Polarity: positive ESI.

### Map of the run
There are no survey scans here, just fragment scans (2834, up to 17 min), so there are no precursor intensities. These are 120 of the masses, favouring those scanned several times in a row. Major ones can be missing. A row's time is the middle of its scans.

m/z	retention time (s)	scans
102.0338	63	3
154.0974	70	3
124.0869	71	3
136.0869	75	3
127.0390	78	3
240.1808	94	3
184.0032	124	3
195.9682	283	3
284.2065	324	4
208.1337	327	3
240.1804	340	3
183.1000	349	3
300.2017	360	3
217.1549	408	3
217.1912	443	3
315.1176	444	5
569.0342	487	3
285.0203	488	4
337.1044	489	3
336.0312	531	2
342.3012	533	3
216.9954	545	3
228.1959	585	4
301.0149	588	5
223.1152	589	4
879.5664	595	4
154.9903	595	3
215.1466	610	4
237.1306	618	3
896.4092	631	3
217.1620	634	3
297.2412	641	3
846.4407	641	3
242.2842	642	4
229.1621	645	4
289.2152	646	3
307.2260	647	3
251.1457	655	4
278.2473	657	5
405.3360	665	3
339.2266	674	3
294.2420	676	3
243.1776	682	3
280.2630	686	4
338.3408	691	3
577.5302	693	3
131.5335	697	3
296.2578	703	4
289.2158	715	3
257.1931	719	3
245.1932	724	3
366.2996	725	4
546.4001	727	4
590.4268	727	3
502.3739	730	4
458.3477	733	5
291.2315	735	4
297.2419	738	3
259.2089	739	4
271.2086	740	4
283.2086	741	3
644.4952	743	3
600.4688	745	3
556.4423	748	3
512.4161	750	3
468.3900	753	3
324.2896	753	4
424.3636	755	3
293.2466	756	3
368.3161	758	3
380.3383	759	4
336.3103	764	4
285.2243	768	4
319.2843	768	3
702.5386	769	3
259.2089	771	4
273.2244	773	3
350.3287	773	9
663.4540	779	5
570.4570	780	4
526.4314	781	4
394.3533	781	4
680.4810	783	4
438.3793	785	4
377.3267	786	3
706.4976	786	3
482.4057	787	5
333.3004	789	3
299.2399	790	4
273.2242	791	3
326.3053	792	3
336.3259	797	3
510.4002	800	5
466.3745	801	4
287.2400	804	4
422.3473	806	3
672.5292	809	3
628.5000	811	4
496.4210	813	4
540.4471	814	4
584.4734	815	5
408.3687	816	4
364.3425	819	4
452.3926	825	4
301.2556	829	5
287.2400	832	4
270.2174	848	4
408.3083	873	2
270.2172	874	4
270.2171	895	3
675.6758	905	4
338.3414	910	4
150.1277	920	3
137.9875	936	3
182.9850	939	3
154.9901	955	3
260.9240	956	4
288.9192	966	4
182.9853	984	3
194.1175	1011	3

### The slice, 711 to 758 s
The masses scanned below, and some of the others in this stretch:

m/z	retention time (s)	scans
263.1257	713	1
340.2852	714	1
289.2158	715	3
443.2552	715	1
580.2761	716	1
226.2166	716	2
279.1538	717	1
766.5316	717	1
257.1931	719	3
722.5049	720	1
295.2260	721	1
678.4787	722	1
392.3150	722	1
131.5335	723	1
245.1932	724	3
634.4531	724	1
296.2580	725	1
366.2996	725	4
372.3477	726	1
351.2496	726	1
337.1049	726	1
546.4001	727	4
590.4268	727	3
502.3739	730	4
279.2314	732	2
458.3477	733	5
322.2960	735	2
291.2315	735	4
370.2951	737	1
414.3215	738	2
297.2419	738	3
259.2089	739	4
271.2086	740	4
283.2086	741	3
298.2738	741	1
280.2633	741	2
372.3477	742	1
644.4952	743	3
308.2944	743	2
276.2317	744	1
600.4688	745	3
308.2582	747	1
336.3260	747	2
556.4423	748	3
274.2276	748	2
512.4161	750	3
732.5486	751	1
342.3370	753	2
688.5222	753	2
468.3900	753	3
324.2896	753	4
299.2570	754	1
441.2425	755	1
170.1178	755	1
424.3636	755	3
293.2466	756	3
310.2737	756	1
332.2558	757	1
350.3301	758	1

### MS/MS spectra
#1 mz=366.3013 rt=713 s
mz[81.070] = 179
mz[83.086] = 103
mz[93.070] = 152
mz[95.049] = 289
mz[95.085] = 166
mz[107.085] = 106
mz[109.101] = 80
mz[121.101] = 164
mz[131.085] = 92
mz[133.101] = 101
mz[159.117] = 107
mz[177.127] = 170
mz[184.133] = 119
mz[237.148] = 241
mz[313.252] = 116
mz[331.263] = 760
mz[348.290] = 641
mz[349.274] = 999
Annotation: The ion is C22H40NO3+. Estimated probability 1.00.
Peak formulas, by exact mass: 349.274 C22H37O3+ (NH3 lost); 348.290 C22H38NO2+ (H2O lost); 331.263 C22H35O2+ (H2O + NH3 lost); 313.252 C22H33O+ (2 H2O + NH3 lost); 237.148 C14H21O3+; 184.133 C10H18NO2+; 177.127 C12H17O+; 159.117 C12H15+; 133.101 C10H13+; 131.085 C10H11+; 121.101 C9H13+; 109.101 C8H13+; 107.085 C8H11+; 95.085 C7H11+; 95.049 C6H7O+; 93.070 C7H9+; 83.086 C6H11+; 81.070 C6H9+

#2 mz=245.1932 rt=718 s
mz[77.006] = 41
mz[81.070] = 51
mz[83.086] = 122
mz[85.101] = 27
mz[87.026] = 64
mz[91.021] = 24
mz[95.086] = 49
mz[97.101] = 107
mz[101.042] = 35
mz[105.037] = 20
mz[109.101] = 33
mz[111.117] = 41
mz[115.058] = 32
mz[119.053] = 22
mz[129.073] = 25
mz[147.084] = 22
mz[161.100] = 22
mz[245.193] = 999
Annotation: C14H29OS+; most likely C14H28OS as [M+H]+. No structure assigned. Estimated probability 0.90.
Peak formulas, by exact mass: 245.193 precursor; 161.100 C8H17OS+ (C6H12 lost); 147.084 C7H15OS+ (C7H14 lost); 129.073 C7H13S+; 119.053 C5H11OS+; 115.058 C6H11S+; 111.117 C8H15+; 109.101 C8H13+; 105.037 C4H9OS+; 101.042 C5H9S+; 97.101 C7H13+; 95.086 C7H11+; 91.021 C3H7OS+; 87.026 C4H7S+; 85.101 C6H13+; 83.086 C6H11+; 81.070 C6H9+; 77.006 C2H5OS+

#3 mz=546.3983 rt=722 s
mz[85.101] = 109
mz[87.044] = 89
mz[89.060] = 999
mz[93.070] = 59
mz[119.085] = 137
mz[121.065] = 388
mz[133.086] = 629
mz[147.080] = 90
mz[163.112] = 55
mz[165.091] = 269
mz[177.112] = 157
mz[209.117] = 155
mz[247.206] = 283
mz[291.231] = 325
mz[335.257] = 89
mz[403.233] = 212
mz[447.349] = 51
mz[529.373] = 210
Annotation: [M+NH4]+ of C29H52O8; a weak lead is CCCCCCCCCc1ccc(OCCOCCOCCOCCOCCOCCOCCO)cc1 or something close to it. Estimated probability 0.52. Class: Benzene and substituted derivatives.
Peak formulas, by exact mass: 529.373 C29H53O8+ (NH3 lost); 447.349 C28H47O4+; 403.233 C20H35O8+; 291.231 C19H31O2+; 247.206 C17H27O+; 209.117 C12H17O3+; 165.091 C10H13O2+; 163.112 C11H15O+; 147.080 C10H11O+; 121.065 C8H9O+; 119.085 C9H11+; 93.070 C7H9+; 87.044 C4H7O2+; 85.101 C6H13+
Candidates for C29H52O8 [M+NH4]+, with the chance of each: CCCCCCCCCc1ccc(OCCOCCOCCOCCOCCOCCOCCO)cc1 (0.22); CCCCCCC(C)(C)c1ccc(OCCOCCOCCOCCOCCOCCOCCO)cc1 (0.18); none of these (0.60)

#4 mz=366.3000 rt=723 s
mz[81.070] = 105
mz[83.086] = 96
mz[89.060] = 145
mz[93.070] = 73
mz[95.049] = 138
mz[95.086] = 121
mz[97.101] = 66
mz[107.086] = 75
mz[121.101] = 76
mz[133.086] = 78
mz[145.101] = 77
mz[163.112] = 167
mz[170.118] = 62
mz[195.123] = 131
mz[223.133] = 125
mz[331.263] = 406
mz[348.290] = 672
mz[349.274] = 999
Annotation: The ion is C22H40NO3+. Estimated probability 0.99.
Peak formulas, by exact mass: 349.274 C22H37O3+ (NH3 lost); 348.290 C22H38NO2+ (H2O lost); 331.263 C22H35O2+ (H2O + NH3 lost); 223.133 C13H19O3+; 170.118 C9H16NO2+; 163.112 C11H15O+; 145.101 C11H13+; 121.101 C9H13+; 107.086 C8H11+; 97.101 C7H13+; 95.086 C7H11+; 95.049 C6H7O+; 93.070 C7H9+; 83.086 C6H11+; 81.070 C6H9+

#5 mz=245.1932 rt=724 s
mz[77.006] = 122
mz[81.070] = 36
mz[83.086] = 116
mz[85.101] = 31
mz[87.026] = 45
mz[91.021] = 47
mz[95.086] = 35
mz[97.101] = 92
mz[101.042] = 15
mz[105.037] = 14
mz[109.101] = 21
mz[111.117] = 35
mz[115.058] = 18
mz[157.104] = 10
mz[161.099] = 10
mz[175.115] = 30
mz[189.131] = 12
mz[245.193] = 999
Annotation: C14H29OS+; most likely C14H28OS as [M+H]+. No structure assigned. Estimated probability 0.90.
Peak formulas, by exact mass: 245.193 precursor; 189.131 C10H21OS+ (C4H8 lost); 175.115 C9H19OS+ (C5H10 lost); 161.099 C8H17OS+ (C6H12 lost); 157.104 C9H17S+ (C5H12O lost); 115.058 C6H11S+; 111.117 C8H15+; 109.101 C8H13+; 105.037 C4H9OS+; 101.042 C5H9S+; 97.101 C7H13+; 95.086 C7H11+; 91.021 C3H7OS+; 87.026 C4H7S+; 85.101 C6H13+; 83.086 C6H11+; 81.070 C6H9+; 77.006 C2H5OS+

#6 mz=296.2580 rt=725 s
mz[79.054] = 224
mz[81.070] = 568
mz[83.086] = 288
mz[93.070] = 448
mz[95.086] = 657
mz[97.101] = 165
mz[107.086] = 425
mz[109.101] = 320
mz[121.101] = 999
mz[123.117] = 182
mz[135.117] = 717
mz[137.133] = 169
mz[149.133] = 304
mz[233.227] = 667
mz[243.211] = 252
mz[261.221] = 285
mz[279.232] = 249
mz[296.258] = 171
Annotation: The ion is C18H34NO2+. Estimated probability 0.98.
Peak formulas, by exact mass: 296.258 precursor; 279.232 C18H31O2+ (NH3 lost); 261.221 C18H29O+ (H2O + NH3 lost); 243.211 C18H27+ (2 H2O + NH3 lost); 233.227 C17H29+ (CH5NO2 lost); 149.133 C11H17+; 137.133 C10H17+; 135.117 C10H15+; 123.117 C9H15+; 121.101 C9H13+; 109.101 C8H13+; 107.086 C8H11+; 97.101 C7H13+; 95.086 C7H11+; 93.070 C7H9+; 83.086 C6H11+; 81.070 C6H9+; 79.054 C6H7+

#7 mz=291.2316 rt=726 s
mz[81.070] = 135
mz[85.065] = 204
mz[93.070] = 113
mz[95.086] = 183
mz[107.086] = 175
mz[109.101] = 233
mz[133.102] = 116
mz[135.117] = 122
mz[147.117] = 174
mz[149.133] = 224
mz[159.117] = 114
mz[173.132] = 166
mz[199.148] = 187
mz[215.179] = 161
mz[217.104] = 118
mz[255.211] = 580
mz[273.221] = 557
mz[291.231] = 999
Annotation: Ion formula probably C19H31O2+. Possibly formed in the source. Estimated probability 0.74.
Peak formulas, by exact mass: 291.231 precursor; 273.221 C19H29O+ (H2O lost); 255.211 C19H27+ (2 H2O lost); 215.179 C16H23+ (C3H8O2 lost); 173.132 C13H17+; 159.117 C12H15+; 149.133 C11H17+; 147.117 C11H15+; 135.117 C10H15+; 133.102 C10H13+; 109.101 C8H13+; 107.086 C8H11+; 95.086 C7H11+; 93.070 C7H9+; 85.065 C5H9O+; 81.070 C6H9+

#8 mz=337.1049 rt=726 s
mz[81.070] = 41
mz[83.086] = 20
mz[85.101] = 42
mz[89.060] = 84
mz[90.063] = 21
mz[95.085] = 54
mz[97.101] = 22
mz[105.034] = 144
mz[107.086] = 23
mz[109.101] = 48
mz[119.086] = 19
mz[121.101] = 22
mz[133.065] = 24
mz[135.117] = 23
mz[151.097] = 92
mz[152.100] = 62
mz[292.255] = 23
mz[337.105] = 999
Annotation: Ion formula probably C18H18NaO5+. This spectrum alone may not be enough to confirm it. Estimated probability 0.50.
Peak formulas, by exact mass: 337.105 precursor; 135.117 C10H15+; 133.065 C9H9O+; 121.101 C9H13+; 119.086 C9H11+; 109.101 C8H13+; 107.086 C8H11+; 105.034 C7H5O+; 97.101 C7H13+; 95.085 C7H11+; 85.101 C6H13+; 83.086 C6H11+; 81.070 C6H9+

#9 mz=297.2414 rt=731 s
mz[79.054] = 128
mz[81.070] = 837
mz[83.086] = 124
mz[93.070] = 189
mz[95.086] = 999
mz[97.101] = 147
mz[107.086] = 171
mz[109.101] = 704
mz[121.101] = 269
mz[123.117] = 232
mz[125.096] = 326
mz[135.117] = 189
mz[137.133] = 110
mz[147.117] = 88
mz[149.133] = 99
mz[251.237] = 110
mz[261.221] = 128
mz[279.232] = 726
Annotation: The ion is C18H33O3+. Estimated probability 1.00.
Peak formulas, by exact mass: 279.232 C18H31O2+ (H2O lost); 261.221 C18H29O+ (2 H2O lost); 251.237 C17H31O+ (CH2O2 lost); 149.133 C11H17+; 147.117 C11H15+; 137.133 C10H17+; 135.117 C10H15+; 125.096 C8H13O+; 123.117 C9H15+; 121.101 C9H13+; 109.101 C8H13+; 107.086 C8H11+; 97.101 C7H13+; 95.086 C7H11+; 93.070 C7H9+; 83.086 C6H11+; 81.070 C6H9+; 79.054 C6H7+

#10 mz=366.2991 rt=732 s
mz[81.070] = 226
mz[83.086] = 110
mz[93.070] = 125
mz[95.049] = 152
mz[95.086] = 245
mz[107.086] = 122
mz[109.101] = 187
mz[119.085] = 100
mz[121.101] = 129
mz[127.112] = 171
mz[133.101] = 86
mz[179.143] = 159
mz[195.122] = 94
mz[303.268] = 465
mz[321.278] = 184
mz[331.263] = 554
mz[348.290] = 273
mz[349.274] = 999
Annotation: The ion is C22H40NO3+. Estimated probability 1.00.
Peak formulas, by exact mass: 349.274 C22H37O3+ (NH3 lost); 348.290 C22H38NO2+ (H2O lost); 331.263 C22H35O2+ (H2O + NH3 lost); 321.278 C21H37O2+ (CH3NO lost); 303.268 C21H35O+ (CH5NO2 lost); 179.143 C12H19O+; 133.101 C10H13+; 127.112 C8H15O+; 121.101 C9H13+; 119.085 C9H11+; 109.101 C8H13+; 107.086 C8H11+; 95.086 C7H11+; 95.049 C6H7O+; 93.070 C7H9+; 83.086 C6H11+; 81.070 C6H9+

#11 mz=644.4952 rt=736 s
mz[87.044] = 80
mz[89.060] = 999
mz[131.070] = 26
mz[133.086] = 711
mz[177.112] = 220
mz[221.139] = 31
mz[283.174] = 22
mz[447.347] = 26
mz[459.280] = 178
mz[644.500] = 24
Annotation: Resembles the [M+NH4]+ spectrum of Polidocanol (CCCCCCCCCCCCOCCOCCOCCOCCOCCOCCOCCOCCOCCO, m/z 600.4681); the precursor differs by +C2H4O. That gives C32H66O11 ([M+NH4]+). The scaffold is a hypothesis.
Peak formulas, by exact mass: 644.500 precursor; 459.280 C20H43O11+; 283.174 C12H27O7+; 221.139 C10H21O5+; 177.112 C8H17O4+; 133.086 C6H13O3+; 131.070 C6H11O3+; 89.060 C4H9O2+; 87.044 C4H7O2+

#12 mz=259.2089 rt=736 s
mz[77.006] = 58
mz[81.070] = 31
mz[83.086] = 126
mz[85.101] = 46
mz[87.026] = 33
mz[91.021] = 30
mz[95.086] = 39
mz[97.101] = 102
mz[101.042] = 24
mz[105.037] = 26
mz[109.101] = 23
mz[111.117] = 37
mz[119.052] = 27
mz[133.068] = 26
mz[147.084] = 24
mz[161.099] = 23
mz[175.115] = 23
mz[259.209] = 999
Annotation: C15H31OS+; most likely C15H30OS as [M+H]+. No structure assigned. Estimated probability 0.92.
Peak formulas, by exact mass: 259.209 precursor; 175.115 C9H19OS+ (C6H12 lost); 161.099 C8H17OS+ (C7H14 lost); 147.084 C7H15OS+; 133.068 C6H13OS+; 119.052 C5H11OS+; 111.117 C8H15+; 109.101 C8H13+; 105.037 C4H9OS+; 101.042 C5H9S+; 97.101 C7H13+; 95.086 C7H11+; 91.021 C3H7OS+; 87.026 C4H7S+; 85.101 C6H13+; 83.086 C6H11+; 81.070 C6H9+; 77.006 C2H5OS+

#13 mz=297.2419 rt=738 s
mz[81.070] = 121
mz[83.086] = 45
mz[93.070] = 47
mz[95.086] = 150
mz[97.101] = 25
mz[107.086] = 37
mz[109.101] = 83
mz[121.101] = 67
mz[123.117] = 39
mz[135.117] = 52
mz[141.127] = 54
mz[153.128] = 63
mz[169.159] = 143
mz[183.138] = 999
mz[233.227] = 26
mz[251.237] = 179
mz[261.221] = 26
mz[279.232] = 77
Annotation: The ion is C18H33O3+. Estimated probability 0.99.
Peak formulas, by exact mass: 279.232 C18H31O2+ (H2O lost); 251.237 C17H31O+ (CH2O2 lost); 183.138 C11H19O2+; 169.159 C11H21O+; 153.128 C10H17O+; 141.127 C9H17O+; 135.117 C10H15+; 121.101 C9H13+; 109.101 C8H13+; 95.086 C7H11+; 93.070 C7H9+; 83.086 C6H11+; 81.070 C6H9+

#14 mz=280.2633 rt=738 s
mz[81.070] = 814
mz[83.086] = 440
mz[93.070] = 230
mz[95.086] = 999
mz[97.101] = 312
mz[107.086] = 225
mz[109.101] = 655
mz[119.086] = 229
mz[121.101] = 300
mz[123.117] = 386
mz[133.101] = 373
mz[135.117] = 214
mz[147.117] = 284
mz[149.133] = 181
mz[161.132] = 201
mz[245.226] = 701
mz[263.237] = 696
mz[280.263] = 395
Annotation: The ion is C18H34NO+. Estimated probability 0.99. Class: Fatty Acyls.
Peak formulas, by exact mass: 280.263 precursor; 263.237 C18H31O+ (NH3 lost); 245.226 C18H29+ (H2O + NH3 lost); 149.133 C11H17+; 147.117 C11H15+; 135.117 C10H15+; 133.101 C10H13+; 123.117 C9H15+; 121.101 C9H13+; 119.086 C9H11+; 109.101 C8H13+; 107.086 C8H11+; 97.101 C7H13+; 95.086 C7H11+; 93.070 C7H9+; 83.086 C6H11+; 81.070 C6H9+

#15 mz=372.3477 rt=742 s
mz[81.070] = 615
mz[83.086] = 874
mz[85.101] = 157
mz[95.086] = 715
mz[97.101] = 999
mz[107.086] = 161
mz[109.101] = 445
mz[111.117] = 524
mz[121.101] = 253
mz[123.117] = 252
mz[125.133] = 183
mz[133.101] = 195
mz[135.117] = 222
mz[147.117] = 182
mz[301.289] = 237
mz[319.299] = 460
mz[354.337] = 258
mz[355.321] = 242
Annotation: The ion is C22H46NO3+. Estimated probability 1.00.
Peak formulas, by exact mass: 355.321 C22H43O3+ (NH3 lost); 354.337 C22H44NO2+ (H2O lost); 319.299 C22H39O+ (2 H2O + NH3 lost); 301.289 C22H37+; 147.117 C11H15+; 135.117 C10H15+; 133.101 C10H13+; 125.133 C9H17+; 123.117 C9H15+; 121.101 C9H13+; 111.117 C8H15+; 109.101 C8H13+; 107.086 C8H11+; 97.101 C7H13+; 95.086 C7H11+; 85.101 C6H13+; 83.086 C6H11+; 81.070 C6H9+

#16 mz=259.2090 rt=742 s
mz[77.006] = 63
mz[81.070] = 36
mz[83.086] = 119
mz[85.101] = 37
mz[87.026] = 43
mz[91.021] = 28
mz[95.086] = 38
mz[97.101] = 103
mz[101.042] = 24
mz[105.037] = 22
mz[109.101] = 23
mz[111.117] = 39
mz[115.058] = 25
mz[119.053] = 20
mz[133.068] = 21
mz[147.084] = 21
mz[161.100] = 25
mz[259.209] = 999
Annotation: C15H31OS+; most likely C15H30OS as [M+H]+. No structure assigned. Estimated probability 0.92.
Peak formulas, by exact mass: 259.209 precursor; 161.100 C8H17OS+ (C7H14 lost); 147.084 C7H15OS+; 133.068 C6H13OS+; 119.053 C5H11OS+; 115.058 C6H11S+; 111.117 C8H15+; 109.101 C8H13+; 105.037 C4H9OS+; 101.042 C5H9S+; 97.101 C7H13+; 95.086 C7H11+; 91.021 C3H7OS+; 87.026 C4H7S+; 85.101 C6H13+; 83.086 C6H11+; 81.070 C6H9+; 77.006 C2H5OS+

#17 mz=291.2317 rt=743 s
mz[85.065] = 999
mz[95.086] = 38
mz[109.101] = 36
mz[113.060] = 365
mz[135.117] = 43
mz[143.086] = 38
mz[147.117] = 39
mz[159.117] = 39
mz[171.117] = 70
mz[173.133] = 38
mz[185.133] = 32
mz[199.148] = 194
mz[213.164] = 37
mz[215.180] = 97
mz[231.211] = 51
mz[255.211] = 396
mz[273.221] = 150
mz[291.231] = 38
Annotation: The ion is C19H31O2+. Estimated probability 1.00.
Peak formulas, by exact mass: 291.231 precursor; 273.221 C19H29O+ (H2O lost); 255.211 C19H27+ (2 H2O lost); 231.211 C17H27+ (C2H4O2 lost); 215.180 C16H23+ (C3H8O2 lost); 135.117 C10H15+; 113.060 C6H9O2+; 85.065 C5H9O+

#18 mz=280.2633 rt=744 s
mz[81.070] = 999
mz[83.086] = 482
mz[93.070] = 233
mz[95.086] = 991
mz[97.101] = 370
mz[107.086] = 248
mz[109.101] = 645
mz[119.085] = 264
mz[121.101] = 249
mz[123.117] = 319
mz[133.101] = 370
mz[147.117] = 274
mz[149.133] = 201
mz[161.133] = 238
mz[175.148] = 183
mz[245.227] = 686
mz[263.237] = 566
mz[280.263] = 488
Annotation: The ion is C18H34NO+. Estimated probability 0.99. Class: Fatty Acyls.
Peak formulas, by exact mass: 280.263 precursor; 263.237 C18H31O+ (NH3 lost); 245.227 C18H29+ (H2O + NH3 lost); 149.133 C11H17+; 147.117 C11H15+; 133.101 C10H13+; 123.117 C9H15+; 121.101 C9H13+; 119.085 C9H11+; 109.101 C8H13+; 107.086 C8H11+; 97.101 C7H13+; 95.086 C7H11+; 93.070 C7H9+; 83.086 C6H11+; 81.070 C6H9+

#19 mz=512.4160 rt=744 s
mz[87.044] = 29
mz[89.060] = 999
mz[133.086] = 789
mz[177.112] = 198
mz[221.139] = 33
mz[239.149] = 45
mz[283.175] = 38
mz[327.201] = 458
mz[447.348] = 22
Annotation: C26H58NO8+; most likely C26H54O8 as [M+NH4]+. No structure assigned. Estimated probability 0.96. Class: Organooxygen compounds.
Peak formulas, by exact mass: 327.201 C14H31O8+; 239.149 C10H23O6+; 177.112 C8H17O4+; 133.086 C6H13O3+; 89.060 C4H9O2+

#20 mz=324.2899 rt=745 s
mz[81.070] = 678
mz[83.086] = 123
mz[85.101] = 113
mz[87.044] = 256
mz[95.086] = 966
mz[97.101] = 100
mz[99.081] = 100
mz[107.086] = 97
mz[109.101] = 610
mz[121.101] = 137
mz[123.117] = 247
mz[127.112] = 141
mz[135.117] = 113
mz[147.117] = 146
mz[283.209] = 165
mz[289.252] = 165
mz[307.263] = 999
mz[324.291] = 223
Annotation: The ion is C20H38NO2+. Estimated probability 1.00.
Peak formulas, by exact mass: 324.291 precursor; 307.263 C20H35O2+ (NH3 lost); 289.252 C20H33O+ (H2O + NH3 lost); 147.117 C11H15+; 135.117 C10H15+; 127.112 C8H15O+; 123.117 C9H15+; 121.101 C9H13+; 109.101 C8H13+; 107.086 C8H11+; 99.081 C6H11O+; 97.101 C7H13+; 95.086 C7H11+; 87.044 C4H7O2+; 85.101 C6H13+; 83.086 C6H11+; 81.070 C6H9+

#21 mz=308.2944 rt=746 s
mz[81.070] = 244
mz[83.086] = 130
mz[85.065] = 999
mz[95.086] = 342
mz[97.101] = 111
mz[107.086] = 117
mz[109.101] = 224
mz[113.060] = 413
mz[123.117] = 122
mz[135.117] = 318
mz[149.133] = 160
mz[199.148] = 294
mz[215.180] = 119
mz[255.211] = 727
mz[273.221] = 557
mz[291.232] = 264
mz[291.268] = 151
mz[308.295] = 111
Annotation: The ion is C20H38NO+. Estimated probability 0.96.
Peak formulas, by exact mass: 308.295 precursor; 291.268 C20H35O+ (NH3 lost); 149.133 C11H17+; 135.117 C10H15+; 123.117 C9H15+; 109.101 C8H13+; 107.086 C8H11+; 97.101 C7H13+; 95.086 C7H11+; 85.065 C5H9O+; 83.086 C6H11+; 81.070 C6H9+

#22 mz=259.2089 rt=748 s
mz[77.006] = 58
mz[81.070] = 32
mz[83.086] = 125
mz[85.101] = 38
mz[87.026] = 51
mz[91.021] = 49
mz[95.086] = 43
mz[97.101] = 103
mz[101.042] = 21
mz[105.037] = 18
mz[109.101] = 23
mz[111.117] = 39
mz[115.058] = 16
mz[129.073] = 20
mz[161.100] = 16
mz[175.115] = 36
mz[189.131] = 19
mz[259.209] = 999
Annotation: C15H31OS+; most likely C15H30OS as [M+H]+. No structure assigned. Estimated probability 0.92.
Peak formulas, by exact mass: 259.209 precursor; 189.131 C10H21OS+ (C5H10 lost); 175.115 C9H19OS+ (C6H12 lost); 161.100 C8H17OS+ (C7H14 lost); 129.073 C7H13S+; 115.058 C6H11S+; 111.117 C8H15+; 109.101 C8H13+; 105.037 C4H9OS+; 101.042 C5H9S+; 97.101 C7H13+; 95.086 C7H11+; 91.021 C3H7OS+; 87.026 C4H7S+; 85.101 C6H13+; 83.086 C6H11+; 81.070 C6H9+; 77.006 C2H5OS+

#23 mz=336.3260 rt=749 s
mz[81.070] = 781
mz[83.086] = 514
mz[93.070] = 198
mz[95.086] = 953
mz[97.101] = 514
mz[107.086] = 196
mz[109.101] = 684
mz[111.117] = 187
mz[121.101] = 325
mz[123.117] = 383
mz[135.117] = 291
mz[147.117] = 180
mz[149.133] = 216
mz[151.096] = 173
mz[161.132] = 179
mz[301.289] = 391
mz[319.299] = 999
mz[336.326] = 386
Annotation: C22H42NO+; most likely C22H41NO as [M+H]+. No structure assigned. Estimated probability 0.95.
Peak formulas, by exact mass: 336.326 precursor; 319.299 C22H39O+ (NH3 lost); 301.289 C22H37+ (H2O + NH3 lost); 161.132 C12H17+; 149.133 C11H17+; 147.117 C11H15+; 135.117 C10H15+; 123.117 C9H15+; 121.101 C9H13+; 111.117 C8H15+; 109.101 C8H13+; 107.086 C8H11+; 97.101 C7H13+; 95.086 C7H11+; 93.070 C7H9+; 83.086 C6H11+; 81.070 C6H9+

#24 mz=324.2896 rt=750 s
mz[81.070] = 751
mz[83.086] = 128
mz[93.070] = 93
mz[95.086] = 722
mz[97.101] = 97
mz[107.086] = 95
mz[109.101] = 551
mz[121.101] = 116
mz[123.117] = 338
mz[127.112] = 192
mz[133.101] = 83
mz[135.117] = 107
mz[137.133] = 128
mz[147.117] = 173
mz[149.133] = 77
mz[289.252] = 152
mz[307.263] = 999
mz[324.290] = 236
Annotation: The ion is C20H38NO2+. Estimated probability 1.00.
Peak formulas, by exact mass: 324.290 precursor; 307.263 C20H35O2+ (NH3 lost); 289.252 C20H33O+ (H2O + NH3 lost); 149.133 C11H17+; 147.117 C11H15+; 137.133 C10H17+; 135.117 C10H15+; 133.101 C10H13+; 127.112 C8H15O+; 123.117 C9H15+; 121.101 C9H13+; 109.101 C8H13+; 107.086 C8H11+; 97.101 C7H13+; 95.086 C7H11+; 93.070 C7H9+; 83.086 C6H11+; 81.070 C6H9+

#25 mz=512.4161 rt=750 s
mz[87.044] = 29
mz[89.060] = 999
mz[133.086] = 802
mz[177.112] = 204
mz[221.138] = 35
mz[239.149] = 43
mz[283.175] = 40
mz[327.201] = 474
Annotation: C26H58NO8+; most likely C26H54O8 as [M+NH4]+. No structure assigned. Estimated probability 0.96.
Peak formulas, by exact mass: 327.201 C14H31O8+; 283.175 C12H27O7+; 239.149 C10H23O6+; 177.112 C8H17O4+; 133.086 C6H13O3+; 89.060 C4H9O2+

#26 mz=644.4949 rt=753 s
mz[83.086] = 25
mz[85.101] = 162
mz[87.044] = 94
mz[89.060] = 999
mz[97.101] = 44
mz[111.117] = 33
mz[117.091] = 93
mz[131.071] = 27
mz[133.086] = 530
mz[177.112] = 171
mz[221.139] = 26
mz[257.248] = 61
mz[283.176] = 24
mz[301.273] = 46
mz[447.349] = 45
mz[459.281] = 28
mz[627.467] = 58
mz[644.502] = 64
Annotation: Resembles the [M+NH4]+ spectrum of Polidocanol (CCCCCCCCCCCCOCCOCCOCCOCCOCCOCCOCCOCCOCCO, m/z 600.4681); the precursor differs by +C2H4O. So [M+NH4]+ of C32H66O11. Treat the relationship as a lead only.
Peak formulas, by exact mass: 627.467 C32H67O11+ (NH3 lost); 459.281 C20H43O11+; 301.273 C18H37O3+; 283.176 C12H27O7+; 257.248 C16H33O2+; 221.139 C10H21O5+; 177.112 C8H17O4+; 133.086 C6H13O3+; 131.071 C6H11O3+; 117.091 C6H13O2+; 111.117 C8H15+; 97.101 C7H13+; 89.060 C4H9O2+; 87.044 C4H7O2+; 85.101 C6H13+; 83.086 C6H11+

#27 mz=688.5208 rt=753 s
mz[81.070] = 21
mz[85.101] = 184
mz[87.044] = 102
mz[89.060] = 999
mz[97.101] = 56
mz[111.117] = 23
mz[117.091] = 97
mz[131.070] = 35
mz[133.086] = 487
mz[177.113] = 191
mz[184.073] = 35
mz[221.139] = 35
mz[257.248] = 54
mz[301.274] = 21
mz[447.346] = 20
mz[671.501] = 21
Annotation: Level 3: related to the [M+NH4]+ ion of Polidocanol, CCCCCCCCCCCCOCCOCCOCCOCCOCCOCCOCCOCCOCCO, with +C4H8O2 (+88.0524 Da). Likely C34H70O12, observed as [M+NH4]+. The link is tentative.
Peak formulas, by exact mass: 301.274 C18H37O3+; 257.248 C16H33O2+; 221.139 C10H21O5+; 177.113 C8H17O4+; 133.086 C6H13O3+; 131.070 C6H11O3+; 117.091 C6H13O2+; 111.117 C8H15+; 97.101 C7H13+; 89.060 C4H9O2+; 87.044 C4H7O2+; 85.101 C6H13+

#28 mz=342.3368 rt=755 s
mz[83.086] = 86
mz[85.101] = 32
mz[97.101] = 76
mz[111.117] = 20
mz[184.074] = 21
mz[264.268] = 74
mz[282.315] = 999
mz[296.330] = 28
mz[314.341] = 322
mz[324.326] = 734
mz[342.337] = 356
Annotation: C21H44NO2+; most likely C21H43NO2 as [M+H]+. No structure assigned. Estimated probability 0.96.
Peak formulas, by exact mass: 342.337 precursor; 324.326 C21H42NO+ (H2O lost); 314.341 C20H44NO+ (CO lost); 282.315 C19H40N+ (C2H4O2 lost); 264.268 C18H34N+; 97.101 C7H13+; 83.086 C6H11+

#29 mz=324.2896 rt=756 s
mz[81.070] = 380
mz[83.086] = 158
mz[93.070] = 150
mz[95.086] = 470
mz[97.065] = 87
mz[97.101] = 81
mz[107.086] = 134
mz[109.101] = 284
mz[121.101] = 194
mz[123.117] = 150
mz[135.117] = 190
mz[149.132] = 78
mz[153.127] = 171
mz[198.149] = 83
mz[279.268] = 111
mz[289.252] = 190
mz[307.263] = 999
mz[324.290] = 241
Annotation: The ion is C20H38NO2+. Estimated probability 1.00.
Peak formulas, by exact mass: 324.290 precursor; 307.263 C20H35O2+ (NH3 lost); 289.252 C20H33O+ (H2O + NH3 lost); 279.268 C19H35O+ (CH3NO lost); 198.149 C11H20NO2+; 153.127 C10H17O+; 149.132 C11H17+; 135.117 C10H15+; 123.117 C9H15+; 121.101 C9H13+; 109.101 C8H13+; 107.086 C8H11+; 97.101 C7H13+; 97.065 C6H9O+; 95.086 C7H11+; 93.070 C7H9+; 83.086 C6H11+; 81.070 C6H9+

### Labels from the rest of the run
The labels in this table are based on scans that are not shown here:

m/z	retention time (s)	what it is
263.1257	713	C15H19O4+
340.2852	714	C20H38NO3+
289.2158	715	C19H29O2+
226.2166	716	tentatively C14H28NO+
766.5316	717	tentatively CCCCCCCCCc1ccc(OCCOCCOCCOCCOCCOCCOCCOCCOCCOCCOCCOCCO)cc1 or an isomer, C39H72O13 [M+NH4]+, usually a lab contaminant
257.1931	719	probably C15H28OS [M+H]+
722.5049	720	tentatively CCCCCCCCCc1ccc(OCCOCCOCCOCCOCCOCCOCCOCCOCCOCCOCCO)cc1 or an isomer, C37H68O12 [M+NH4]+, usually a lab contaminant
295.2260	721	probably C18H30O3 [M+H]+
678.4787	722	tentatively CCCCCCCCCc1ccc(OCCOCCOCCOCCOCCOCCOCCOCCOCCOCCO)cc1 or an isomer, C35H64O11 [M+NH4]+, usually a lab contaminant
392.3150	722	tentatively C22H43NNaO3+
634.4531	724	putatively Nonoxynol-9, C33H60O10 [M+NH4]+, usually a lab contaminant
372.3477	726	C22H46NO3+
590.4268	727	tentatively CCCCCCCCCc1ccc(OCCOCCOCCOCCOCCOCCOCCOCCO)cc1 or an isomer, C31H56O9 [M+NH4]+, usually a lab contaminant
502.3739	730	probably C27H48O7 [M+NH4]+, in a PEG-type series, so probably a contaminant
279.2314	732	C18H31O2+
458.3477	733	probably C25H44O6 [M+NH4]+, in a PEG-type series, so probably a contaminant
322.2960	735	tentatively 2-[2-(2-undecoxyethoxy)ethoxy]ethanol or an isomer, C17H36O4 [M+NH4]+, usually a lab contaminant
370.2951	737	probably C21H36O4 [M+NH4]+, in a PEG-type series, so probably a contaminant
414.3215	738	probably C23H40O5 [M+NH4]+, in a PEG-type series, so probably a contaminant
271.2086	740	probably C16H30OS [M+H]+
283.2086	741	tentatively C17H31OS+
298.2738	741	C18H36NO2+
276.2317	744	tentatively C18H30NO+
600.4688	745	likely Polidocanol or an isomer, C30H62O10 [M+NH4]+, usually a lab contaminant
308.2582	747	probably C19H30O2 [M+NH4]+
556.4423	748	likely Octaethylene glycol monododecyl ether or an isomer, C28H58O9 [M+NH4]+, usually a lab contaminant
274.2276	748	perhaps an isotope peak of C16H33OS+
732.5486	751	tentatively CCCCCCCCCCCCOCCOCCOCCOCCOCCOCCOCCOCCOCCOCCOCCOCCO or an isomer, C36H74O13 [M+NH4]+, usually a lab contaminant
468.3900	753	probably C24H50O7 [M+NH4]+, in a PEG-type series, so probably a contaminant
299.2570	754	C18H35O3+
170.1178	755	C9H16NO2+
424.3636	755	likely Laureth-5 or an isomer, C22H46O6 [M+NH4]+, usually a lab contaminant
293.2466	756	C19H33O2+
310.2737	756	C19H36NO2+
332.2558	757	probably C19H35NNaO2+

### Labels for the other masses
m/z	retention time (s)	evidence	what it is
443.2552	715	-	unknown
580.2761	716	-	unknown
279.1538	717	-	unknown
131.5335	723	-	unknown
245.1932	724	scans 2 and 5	probably C14H28OS [M+H]+
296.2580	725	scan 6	C18H34NO2+
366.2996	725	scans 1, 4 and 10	C22H40NO3+
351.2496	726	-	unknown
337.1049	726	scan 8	tentatively C18H18NaO5+
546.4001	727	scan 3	tentatively CCCCCCCCCc1ccc(OCCOCCOCCOCCOCCOCCOCCO)cc1 or an isomer, C29H52O8 [M+NH4]+, usually a lab contaminant
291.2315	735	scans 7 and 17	tentatively C19H31O2+
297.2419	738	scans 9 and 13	C18H33O3+
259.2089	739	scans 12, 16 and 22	probably C15H30OS [M+H]+
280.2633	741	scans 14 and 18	C18H34NO+
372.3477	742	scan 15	C22H46NO3+
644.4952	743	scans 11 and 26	probably C32H66O11 [M+NH4]+, in a PEG-type series, so probably a contaminant
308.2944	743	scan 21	C20H38NO+
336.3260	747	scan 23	probably C22H41NO [M+H]+
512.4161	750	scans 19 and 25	probably C26H54O8 [M+NH4]+, in a PEG-type series, so probably a contaminant
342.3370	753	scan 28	probably C21H43NO2 [M+H]+
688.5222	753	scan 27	probably C34H70O12 [M+NH4]+, in a PEG-type series, so probably a contaminant
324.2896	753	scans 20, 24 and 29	C20H38NO2+
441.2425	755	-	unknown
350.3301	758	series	probably a PEG-type polymer or detergent, in a series 44.026 Da apart in neutral mass